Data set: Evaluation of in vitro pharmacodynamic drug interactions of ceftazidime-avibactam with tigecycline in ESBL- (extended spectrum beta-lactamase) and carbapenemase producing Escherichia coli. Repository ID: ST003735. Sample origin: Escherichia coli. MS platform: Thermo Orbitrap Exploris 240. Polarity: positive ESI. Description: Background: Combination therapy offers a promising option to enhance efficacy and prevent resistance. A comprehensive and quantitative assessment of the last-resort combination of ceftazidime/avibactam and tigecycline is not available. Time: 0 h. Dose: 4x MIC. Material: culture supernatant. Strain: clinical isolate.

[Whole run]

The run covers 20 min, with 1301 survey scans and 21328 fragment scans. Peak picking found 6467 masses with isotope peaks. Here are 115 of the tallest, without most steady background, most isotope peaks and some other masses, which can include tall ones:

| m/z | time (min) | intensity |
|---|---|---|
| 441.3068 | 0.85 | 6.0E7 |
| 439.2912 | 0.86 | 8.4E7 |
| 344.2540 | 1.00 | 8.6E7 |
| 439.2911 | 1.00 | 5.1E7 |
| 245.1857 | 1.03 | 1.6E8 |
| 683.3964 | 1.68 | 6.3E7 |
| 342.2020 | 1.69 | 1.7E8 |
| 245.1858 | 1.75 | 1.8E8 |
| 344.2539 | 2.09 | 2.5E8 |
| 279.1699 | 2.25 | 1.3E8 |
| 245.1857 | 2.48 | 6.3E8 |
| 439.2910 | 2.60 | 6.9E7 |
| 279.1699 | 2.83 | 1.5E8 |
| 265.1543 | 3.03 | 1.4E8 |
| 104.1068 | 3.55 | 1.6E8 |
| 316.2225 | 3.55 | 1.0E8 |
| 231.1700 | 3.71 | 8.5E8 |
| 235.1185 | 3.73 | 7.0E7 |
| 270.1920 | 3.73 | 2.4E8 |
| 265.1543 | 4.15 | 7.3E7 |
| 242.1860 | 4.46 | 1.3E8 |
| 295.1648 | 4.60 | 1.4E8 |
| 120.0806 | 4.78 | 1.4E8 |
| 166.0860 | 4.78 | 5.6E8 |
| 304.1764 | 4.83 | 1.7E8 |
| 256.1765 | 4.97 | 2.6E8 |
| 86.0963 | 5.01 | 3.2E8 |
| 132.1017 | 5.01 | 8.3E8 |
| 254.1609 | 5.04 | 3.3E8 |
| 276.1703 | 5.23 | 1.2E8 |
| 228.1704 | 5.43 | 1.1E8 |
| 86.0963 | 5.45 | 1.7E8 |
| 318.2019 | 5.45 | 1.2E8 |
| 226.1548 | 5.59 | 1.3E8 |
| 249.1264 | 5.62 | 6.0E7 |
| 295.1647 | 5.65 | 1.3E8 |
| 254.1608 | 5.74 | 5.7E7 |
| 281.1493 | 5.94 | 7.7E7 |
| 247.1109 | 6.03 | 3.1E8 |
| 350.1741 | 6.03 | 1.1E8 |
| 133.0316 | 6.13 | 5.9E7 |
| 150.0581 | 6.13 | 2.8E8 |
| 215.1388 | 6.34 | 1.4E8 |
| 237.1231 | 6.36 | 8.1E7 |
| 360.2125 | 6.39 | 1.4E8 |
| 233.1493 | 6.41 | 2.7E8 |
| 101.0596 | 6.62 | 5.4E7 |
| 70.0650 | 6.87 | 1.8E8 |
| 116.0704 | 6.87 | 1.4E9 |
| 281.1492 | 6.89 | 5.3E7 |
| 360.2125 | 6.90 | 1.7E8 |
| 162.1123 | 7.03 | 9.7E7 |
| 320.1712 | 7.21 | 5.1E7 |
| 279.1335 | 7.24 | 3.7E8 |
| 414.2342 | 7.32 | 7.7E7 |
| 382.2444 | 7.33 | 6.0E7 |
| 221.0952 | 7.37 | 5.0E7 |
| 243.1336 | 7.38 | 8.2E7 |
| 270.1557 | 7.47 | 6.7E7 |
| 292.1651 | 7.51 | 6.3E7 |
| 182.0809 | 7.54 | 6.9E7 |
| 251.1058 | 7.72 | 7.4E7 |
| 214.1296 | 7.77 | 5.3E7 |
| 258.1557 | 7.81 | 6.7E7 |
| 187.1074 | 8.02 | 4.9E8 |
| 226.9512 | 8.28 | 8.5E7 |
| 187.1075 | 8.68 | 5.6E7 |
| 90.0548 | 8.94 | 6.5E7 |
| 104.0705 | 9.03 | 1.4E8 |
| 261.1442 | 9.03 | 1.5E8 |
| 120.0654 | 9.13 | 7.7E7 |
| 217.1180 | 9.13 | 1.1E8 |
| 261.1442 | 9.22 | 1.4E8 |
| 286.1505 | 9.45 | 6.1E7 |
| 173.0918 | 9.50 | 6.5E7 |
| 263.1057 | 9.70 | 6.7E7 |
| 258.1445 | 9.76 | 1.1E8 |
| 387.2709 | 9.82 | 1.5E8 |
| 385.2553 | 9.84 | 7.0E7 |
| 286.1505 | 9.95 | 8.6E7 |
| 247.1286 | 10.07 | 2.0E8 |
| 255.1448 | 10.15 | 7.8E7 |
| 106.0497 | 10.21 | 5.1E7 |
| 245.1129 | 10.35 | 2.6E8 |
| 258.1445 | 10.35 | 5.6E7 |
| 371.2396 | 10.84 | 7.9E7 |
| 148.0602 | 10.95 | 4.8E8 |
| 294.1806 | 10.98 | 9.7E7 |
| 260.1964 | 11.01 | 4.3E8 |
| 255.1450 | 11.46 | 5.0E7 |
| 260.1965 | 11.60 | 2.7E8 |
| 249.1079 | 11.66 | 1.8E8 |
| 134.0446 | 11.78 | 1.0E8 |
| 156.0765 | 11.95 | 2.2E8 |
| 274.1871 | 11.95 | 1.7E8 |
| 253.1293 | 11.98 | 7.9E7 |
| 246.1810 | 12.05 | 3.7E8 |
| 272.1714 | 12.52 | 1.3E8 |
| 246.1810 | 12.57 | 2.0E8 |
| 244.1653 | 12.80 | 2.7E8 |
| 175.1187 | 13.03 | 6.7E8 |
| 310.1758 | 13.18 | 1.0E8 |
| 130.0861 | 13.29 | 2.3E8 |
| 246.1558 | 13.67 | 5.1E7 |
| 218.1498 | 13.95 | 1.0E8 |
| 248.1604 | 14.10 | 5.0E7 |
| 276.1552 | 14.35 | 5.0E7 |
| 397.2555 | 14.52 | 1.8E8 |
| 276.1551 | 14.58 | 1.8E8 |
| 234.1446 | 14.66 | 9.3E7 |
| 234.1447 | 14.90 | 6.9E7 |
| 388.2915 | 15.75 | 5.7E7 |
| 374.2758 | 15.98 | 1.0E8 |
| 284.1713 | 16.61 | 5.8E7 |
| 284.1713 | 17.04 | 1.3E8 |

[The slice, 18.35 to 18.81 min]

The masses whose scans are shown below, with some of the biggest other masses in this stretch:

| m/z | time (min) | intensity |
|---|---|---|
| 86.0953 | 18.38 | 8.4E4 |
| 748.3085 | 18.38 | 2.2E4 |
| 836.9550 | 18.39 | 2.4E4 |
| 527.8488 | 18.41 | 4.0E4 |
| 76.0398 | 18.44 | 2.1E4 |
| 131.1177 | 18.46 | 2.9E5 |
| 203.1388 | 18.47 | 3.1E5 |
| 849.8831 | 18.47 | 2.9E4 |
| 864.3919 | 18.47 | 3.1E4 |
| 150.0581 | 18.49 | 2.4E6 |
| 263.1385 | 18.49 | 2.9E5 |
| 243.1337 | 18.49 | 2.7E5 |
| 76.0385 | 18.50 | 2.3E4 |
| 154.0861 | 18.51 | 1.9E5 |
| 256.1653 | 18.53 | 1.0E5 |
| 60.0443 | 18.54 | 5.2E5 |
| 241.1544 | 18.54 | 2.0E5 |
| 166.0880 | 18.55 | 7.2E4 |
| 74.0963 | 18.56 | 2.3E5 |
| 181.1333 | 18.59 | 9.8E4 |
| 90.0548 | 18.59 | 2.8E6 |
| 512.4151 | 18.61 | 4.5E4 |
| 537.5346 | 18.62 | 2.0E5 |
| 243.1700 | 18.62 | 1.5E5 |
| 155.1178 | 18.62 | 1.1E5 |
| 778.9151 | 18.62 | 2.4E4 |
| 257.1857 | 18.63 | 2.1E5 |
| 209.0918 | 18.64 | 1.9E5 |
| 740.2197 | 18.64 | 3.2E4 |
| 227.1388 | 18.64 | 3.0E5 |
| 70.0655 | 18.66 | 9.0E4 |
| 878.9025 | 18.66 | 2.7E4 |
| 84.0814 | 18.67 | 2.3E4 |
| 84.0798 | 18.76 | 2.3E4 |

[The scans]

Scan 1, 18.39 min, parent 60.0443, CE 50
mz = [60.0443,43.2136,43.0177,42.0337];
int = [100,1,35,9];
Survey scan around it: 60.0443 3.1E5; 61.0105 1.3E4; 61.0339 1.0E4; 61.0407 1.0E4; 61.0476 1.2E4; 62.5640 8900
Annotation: Composition C2H6NO+; not identified further. Class: Carboximidic acids and derivatives. May be an in-source fragment.
Peaks:
- 42.0337: C2H4N+
- 43.0177: C2H3O+
- 60.0443: precursor

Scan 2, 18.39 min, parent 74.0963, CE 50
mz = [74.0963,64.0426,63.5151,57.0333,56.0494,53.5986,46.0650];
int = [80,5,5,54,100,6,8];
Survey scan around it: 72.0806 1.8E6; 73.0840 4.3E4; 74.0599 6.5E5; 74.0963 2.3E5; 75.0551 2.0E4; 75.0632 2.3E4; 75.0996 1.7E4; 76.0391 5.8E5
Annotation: Tentative composition C4H12N+. The spectrum may be mixed.

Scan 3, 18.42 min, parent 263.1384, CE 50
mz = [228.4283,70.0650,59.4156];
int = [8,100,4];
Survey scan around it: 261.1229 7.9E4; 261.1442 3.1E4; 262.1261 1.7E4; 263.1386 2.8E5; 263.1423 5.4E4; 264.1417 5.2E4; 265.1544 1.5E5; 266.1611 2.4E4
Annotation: Likely formula C14H18N2O3 ([M+H]+, ion C14H19N2O3+). A better scan would help confirm this.
Structure candidates for C14H18N2O3 [M+H]+, most likely first:
- 0.29 Prolylyphenylalanine, O=C(O)C(Cc1ccccc1)NC(=O)C1CCCN1
- 0.71 something else
Peaks:
- 70.0650: C4H8N+

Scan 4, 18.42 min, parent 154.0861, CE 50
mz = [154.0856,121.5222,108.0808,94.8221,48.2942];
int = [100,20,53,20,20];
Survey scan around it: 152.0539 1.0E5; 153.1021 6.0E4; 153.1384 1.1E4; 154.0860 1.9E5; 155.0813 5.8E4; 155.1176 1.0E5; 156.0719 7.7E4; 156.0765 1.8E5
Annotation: Composition C8H12NO2+; not identified further. A better scan would help confirm this.

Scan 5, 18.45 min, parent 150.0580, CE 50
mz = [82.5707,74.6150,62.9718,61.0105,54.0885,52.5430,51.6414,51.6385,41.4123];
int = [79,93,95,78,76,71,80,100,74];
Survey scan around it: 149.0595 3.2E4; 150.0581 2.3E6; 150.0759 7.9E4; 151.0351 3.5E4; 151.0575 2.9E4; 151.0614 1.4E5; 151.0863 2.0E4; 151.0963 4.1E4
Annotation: Composition C5H12NO2S+; not identified further. A better scan would help confirm this. Some main peaks are unassigned, so the spectrum may be mixed.

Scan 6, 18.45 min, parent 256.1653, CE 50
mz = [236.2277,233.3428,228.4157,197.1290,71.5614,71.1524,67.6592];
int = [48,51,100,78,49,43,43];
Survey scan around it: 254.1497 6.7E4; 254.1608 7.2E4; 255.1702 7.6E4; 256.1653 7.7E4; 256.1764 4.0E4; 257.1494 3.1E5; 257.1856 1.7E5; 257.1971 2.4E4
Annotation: Tentative composition C12H22N3O3+. A better scan would help confirm this. Some main peaks are unassigned, so the spectrum may be mixed.

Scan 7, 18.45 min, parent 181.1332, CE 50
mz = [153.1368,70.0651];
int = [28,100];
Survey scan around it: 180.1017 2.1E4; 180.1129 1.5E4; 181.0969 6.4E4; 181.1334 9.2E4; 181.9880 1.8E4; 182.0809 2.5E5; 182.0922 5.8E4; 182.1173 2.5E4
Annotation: Composition C10H17N2O+; not identified further.
Peaks:
- 70.0651: C4H8N+

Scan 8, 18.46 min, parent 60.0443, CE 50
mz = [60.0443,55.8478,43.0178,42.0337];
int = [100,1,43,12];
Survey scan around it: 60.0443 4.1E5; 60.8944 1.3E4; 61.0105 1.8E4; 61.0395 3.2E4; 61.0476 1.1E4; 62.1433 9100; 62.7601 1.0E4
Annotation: Composition C2H6NO+; not identified further. Class: Carboximidic acids and derivatives. May be an in-source fragment.
Peaks:
- 42.0337: C2H4N+
- 43.0178: C2H3O+
- 60.0443: precursor

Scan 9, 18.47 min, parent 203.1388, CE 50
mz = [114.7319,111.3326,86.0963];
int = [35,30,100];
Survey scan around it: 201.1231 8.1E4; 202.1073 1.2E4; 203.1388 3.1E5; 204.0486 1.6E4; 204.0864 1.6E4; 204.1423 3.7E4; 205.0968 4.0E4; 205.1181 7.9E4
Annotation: Likely formula C9H18N2O3 ([M+H]+, ion C9H19N2O3+). Class: Carboxylic acids and derivatives. A better scan would help confirm this.
Structure candidates for C9H18N2O3 [M+H]+, most likely first:
- 0.48 Ala-Leu, CC(C)CC(NC(=O)C(C)N)C(=O)O
- 0.09 Ala-Ile, CCC(C)C(NC(=O)C(C)N)C(=O)O
- 0.43 something else
Peaks:
- 86.0963: C5H12N+

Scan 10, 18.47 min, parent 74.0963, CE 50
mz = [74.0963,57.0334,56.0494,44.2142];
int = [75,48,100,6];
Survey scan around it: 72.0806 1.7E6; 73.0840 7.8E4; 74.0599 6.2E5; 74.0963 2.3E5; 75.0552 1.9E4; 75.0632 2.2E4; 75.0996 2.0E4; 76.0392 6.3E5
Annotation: Composition C4H12N+; not identified further. The spectrum may be mixed.

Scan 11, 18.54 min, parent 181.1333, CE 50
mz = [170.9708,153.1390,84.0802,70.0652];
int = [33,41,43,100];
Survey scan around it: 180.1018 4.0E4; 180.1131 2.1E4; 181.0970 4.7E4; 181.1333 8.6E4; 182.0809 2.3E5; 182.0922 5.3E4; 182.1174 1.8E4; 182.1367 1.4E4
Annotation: Composition C10H17N2O+; not identified further.
Peaks:
- 70.0652: C4H8N+
- 84.0802: C5H10N+
- 153.1390: C9H17N2+

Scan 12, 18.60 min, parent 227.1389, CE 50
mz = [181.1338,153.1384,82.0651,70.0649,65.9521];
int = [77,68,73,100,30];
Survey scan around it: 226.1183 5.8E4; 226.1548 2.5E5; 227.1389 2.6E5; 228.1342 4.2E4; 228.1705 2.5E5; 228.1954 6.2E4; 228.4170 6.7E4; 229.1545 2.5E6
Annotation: Likely formula C11H18N2O3 ([M+H]+, ion C11H19N2O3+). Class: Carboxylic acids and derivatives.
Peaks:
- 70.0649: C4H8N+
- 82.0651: C5H8N+
- 153.1384: C9H17N2+
- 181.1338: C10H17N2O+

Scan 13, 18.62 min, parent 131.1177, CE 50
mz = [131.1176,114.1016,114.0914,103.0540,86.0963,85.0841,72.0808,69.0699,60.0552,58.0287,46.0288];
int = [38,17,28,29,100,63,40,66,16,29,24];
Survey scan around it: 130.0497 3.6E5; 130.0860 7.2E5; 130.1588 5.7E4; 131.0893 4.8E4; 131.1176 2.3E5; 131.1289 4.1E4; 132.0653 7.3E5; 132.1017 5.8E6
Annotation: Likely formula C6H14N2O ([M+H]+, ion C6H15N2O+). Class: Carboxylic acids and derivatives.
Structure candidates for C6H14N2O [M+H]+, most likely first:
- 0.45 N-(5-aminopentyl)formamide, NCCCCCNC=O
- 0.55 something else
Peaks:
- 46.0288: CH4NO+
- 58.0287: C2H4NO+
- 69.0699: C5H9+
- 72.0808: C4H10N+
- 86.0963: C5H12N+
- 114.0914: C6H12NO+
- 131.1176: precursor

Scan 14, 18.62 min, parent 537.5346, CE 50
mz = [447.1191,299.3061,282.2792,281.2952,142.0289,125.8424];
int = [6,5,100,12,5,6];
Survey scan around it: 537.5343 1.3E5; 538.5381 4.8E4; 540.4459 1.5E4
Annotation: Likely formula C34H68N2O2 ([M+H]+, ion C34H69N2O2+). Class: Fatty Acyls.
Structure candidates for C34H68N2O2 [M+H]+, most likely first:
- 0.55 N-[2-(hexadecanoylamino)ethyl]hexadecanamide, CCCCCCCCCCCCCCCC(=O)NCCNC(=O)CCCCCCCCCCCCCCC
- 0.04 2-hexyl-N-[2-(2-hexyldecanoylamino)ethyl]decanamide, CCCCCCCCC(CCCCCC)C(=O)NCCNC(=O)C(CCCCCC)CCCCCCCC
- 0.41 something else
Peaks:
- 281.2952: C18H37N2+
- 282.2792: C18H36NO+
- 299.3061: C18H39N2O+

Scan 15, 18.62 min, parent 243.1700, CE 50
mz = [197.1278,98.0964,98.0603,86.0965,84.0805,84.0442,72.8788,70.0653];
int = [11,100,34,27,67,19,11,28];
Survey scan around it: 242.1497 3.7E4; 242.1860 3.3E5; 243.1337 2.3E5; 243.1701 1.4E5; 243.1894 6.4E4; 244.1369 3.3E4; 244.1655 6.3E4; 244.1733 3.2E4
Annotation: Composition C12H23N2O3+; not identified further.
Peaks:
- 70.0653: C4H8N+
- 84.0442: C4H6NO+
- 84.0805: C5H10N+
- 86.0965: C5H12N+
- 98.0603: C5H8NO+
- 98.0964: C6H12N+
- 197.1278: C10H17N2O2+

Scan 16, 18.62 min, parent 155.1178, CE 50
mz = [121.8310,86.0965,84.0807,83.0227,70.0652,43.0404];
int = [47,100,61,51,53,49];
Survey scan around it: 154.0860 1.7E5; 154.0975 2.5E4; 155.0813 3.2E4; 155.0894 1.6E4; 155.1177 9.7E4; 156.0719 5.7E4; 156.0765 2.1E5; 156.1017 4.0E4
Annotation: Composition C8H15N2O+; not identified further.
Peaks:
- 70.0652: C4H8N+
- 84.0807: C5H10N+
- 86.0965: C5H12N+

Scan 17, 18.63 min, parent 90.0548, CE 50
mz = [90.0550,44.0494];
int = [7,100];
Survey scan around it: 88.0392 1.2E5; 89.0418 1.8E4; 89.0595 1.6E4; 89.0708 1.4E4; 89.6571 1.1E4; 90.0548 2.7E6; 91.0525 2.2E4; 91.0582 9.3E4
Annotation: Composition C3H8NO2+; not identified further.
Structure candidates for C3H7NO2 [M+H]+, most likely first:
- 0.34 Alanine, CC(N)C(=O)O
- 0.66 something else
Peaks:
- 44.0494: C2H6N+
- 90.0550: precursor

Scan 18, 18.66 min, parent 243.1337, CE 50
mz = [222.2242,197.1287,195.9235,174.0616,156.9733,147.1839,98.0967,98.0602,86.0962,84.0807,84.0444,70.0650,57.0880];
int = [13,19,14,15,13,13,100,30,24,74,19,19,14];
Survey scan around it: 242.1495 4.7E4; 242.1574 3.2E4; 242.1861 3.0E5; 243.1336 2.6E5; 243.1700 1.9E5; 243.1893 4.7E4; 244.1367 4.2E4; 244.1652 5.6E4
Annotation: Composition C11H19N2O4+; not identified further.
Peaks:
- 70.0650: C4H8N+
- 84.0444: C4H6NO+
- 84.0807: C5H10N+
- 86.0962: C5H12N+
- 98.0602: C5H8NO+
- 98.0967: C6H12N+
- 197.1287: C10H17N2O2+

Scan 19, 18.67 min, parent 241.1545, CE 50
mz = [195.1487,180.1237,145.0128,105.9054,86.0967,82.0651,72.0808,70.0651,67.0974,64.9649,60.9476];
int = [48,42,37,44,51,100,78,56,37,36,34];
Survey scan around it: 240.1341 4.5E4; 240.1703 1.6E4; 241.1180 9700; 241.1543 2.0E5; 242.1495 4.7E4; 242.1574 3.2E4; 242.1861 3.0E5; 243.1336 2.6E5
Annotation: Composition C12H21N2O3+; not identified further. Class: Carboxylic acids and derivatives.
Peaks:
- 70.0651: C4H8N+
- 72.0808: C4H10N+
- 82.0651: C5H8N+
- 86.0967: C5H12N+
- 195.1487: C11H19N2O+

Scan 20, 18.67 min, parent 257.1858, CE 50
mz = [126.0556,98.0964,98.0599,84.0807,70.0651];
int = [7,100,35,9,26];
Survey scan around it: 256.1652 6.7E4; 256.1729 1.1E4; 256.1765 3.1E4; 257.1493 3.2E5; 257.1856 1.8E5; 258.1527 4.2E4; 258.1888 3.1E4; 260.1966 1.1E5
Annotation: Composition C13H25N2O3+; not identified further.
Peaks:
- 70.0651: C4H8N+
- 84.0807: C5H10N+
- 98.0599: C5H8NO+
- 98.0964: C6H12N+
- 126.0556: C6H8NO2+

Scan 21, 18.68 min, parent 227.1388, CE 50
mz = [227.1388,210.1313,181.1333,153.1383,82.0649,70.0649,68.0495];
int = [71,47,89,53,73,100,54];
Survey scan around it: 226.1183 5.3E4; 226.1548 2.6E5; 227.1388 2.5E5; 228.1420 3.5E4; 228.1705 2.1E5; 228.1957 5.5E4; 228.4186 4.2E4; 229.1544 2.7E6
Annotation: Likely formula C11H18N2O3 ([M+H]+, ion C11H19N2O3+). Class: Carboxylic acids and derivatives.
Peaks:
- 68.0495: C4H6N+
- 70.0649: C4H8N+
- 82.0649: C5H8N+
- 153.1383: C9H17N2+
- 181.1333: C10H17N2O+
- 227.1388: precursor

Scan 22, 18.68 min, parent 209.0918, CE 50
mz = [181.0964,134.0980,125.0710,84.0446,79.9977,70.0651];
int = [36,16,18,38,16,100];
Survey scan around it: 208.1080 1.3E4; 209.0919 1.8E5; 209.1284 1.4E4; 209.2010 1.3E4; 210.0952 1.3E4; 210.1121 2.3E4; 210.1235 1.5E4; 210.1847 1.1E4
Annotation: Composition C10H13N2O3+; not identified further. Class: Carboxylic acids and derivatives.
Structure candidates, most likely first:
- 0.21 1,7-diazatricyclo[7.3.0.03,7]dodecane-2,6,8-trione, O=C1C2CCC(=O)N2C(=O)C2CCCN12 as [M+H]+
- 0.10 Cyclo(Pro-Glu), O=C(O)CCC1NC(=O)C2CCCN2C1=O as [M+H-H2O]+
- 0.06 PyroGlu-Pro, O=C1CCC(C(=O)N2CCCC2C(=O)O)N1 as [M+H-H2O]+
- 0.63 something else
Peaks:
- 70.0651: C4H8N+
- 84.0446: C4H6NO+
- 125.0710: C6H9N2O+
- 181.0964: C9H13N2O2+

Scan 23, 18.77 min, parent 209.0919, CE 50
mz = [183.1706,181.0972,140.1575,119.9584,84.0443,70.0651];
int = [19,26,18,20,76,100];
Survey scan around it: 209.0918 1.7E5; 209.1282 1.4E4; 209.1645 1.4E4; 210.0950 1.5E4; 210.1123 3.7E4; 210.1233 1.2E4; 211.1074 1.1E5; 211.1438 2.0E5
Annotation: Composition C10H13N2O3+; not identified further. Class: Carboxylic acids and derivatives.
Structure candidates, most likely first:
- 0.21 1,7-diazatricyclo[7.3.0.03,7]dodecane-2,6,8-trione, O=C1C2CCC(=O)N2C(=O)C2CCCN12 as [M+H]+
- 0.10 Cyclo(Pro-Glu), O=C(O)CCC1NC(=O)C2CCCN2C1=O as [M+H-H2O]+
- 0.06 PyroGlu-Pro, O=C1CCC(C(=O)N2CCCC2C(=O)O)N1 as [M+H-H2O]+
- 0.63 something else
Peaks:
- 70.0651: C4H8N+
- 84.0443: C4H6NO+
- 181.0972: C9H13N2O2+

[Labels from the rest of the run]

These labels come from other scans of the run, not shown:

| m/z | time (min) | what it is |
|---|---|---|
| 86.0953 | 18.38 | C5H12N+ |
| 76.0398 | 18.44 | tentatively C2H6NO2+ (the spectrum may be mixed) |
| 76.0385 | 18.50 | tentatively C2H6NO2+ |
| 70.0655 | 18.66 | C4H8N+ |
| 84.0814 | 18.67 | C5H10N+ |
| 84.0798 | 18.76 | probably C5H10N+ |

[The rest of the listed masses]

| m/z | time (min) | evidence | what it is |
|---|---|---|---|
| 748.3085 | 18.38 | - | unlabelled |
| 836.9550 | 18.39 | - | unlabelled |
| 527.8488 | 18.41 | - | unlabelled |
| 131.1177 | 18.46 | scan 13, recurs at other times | probably C6H14N2O [M+H]+ (perhaps background, or a peak's tail) |
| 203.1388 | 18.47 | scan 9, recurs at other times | probably C9H18N2O3 [M+H]+ (perhaps background, or a peak's tail) |
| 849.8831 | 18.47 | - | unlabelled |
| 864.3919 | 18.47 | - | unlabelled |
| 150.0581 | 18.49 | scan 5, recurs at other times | probably C5H12NO2S+ (the spectrum may be mixed) (perhaps background, or a peak's tail) |
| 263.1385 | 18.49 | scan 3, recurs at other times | probably C14H18N2O3 [M+H]+ (perhaps background, or a peak's tail) |
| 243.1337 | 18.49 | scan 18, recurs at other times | C11H19N2O4+ (perhaps background, or a peak's tail) |
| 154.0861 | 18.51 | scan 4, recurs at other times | probably C8H12NO2+ (perhaps background, or a peak's tail) |
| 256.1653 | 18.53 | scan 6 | tentatively C12H22N3O3+ (the spectrum may be mixed) |
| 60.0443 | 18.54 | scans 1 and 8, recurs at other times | C2H6NO+ (perhaps background, or a peak's tail) |
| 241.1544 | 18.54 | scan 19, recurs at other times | C12H21N2O3+ (perhaps background, or a peak's tail) |
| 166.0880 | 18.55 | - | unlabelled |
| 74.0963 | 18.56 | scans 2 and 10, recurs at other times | tentatively C4H12N+ (the spectrum may be mixed) (perhaps background, or a peak's tail) |
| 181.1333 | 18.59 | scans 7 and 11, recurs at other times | C10H17N2O+ (perhaps background, or a peak's tail) |
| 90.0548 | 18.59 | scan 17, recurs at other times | C3H8NO2+ (perhaps background, or a peak's tail) |
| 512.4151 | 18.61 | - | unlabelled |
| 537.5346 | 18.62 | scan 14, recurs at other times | probably C34H68N2O2 [M+H]+ (perhaps background, or a peak's tail) |
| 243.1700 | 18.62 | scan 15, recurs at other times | C12H23N2O3+ (perhaps background, or a peak's tail) |
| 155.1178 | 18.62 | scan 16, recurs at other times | C8H15N2O+ (perhaps background, or a peak's tail) |
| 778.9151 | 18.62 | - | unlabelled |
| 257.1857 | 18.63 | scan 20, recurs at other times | C13H25N2O3+ (perhaps background, or a peak's tail) |
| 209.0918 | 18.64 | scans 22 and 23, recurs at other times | C10H13N2O3+ (perhaps background, or a peak's tail) |
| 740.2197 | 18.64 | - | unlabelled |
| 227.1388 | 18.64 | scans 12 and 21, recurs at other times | probably C11H18N2O3 [M+H]+ (perhaps background, or a peak's tail) |
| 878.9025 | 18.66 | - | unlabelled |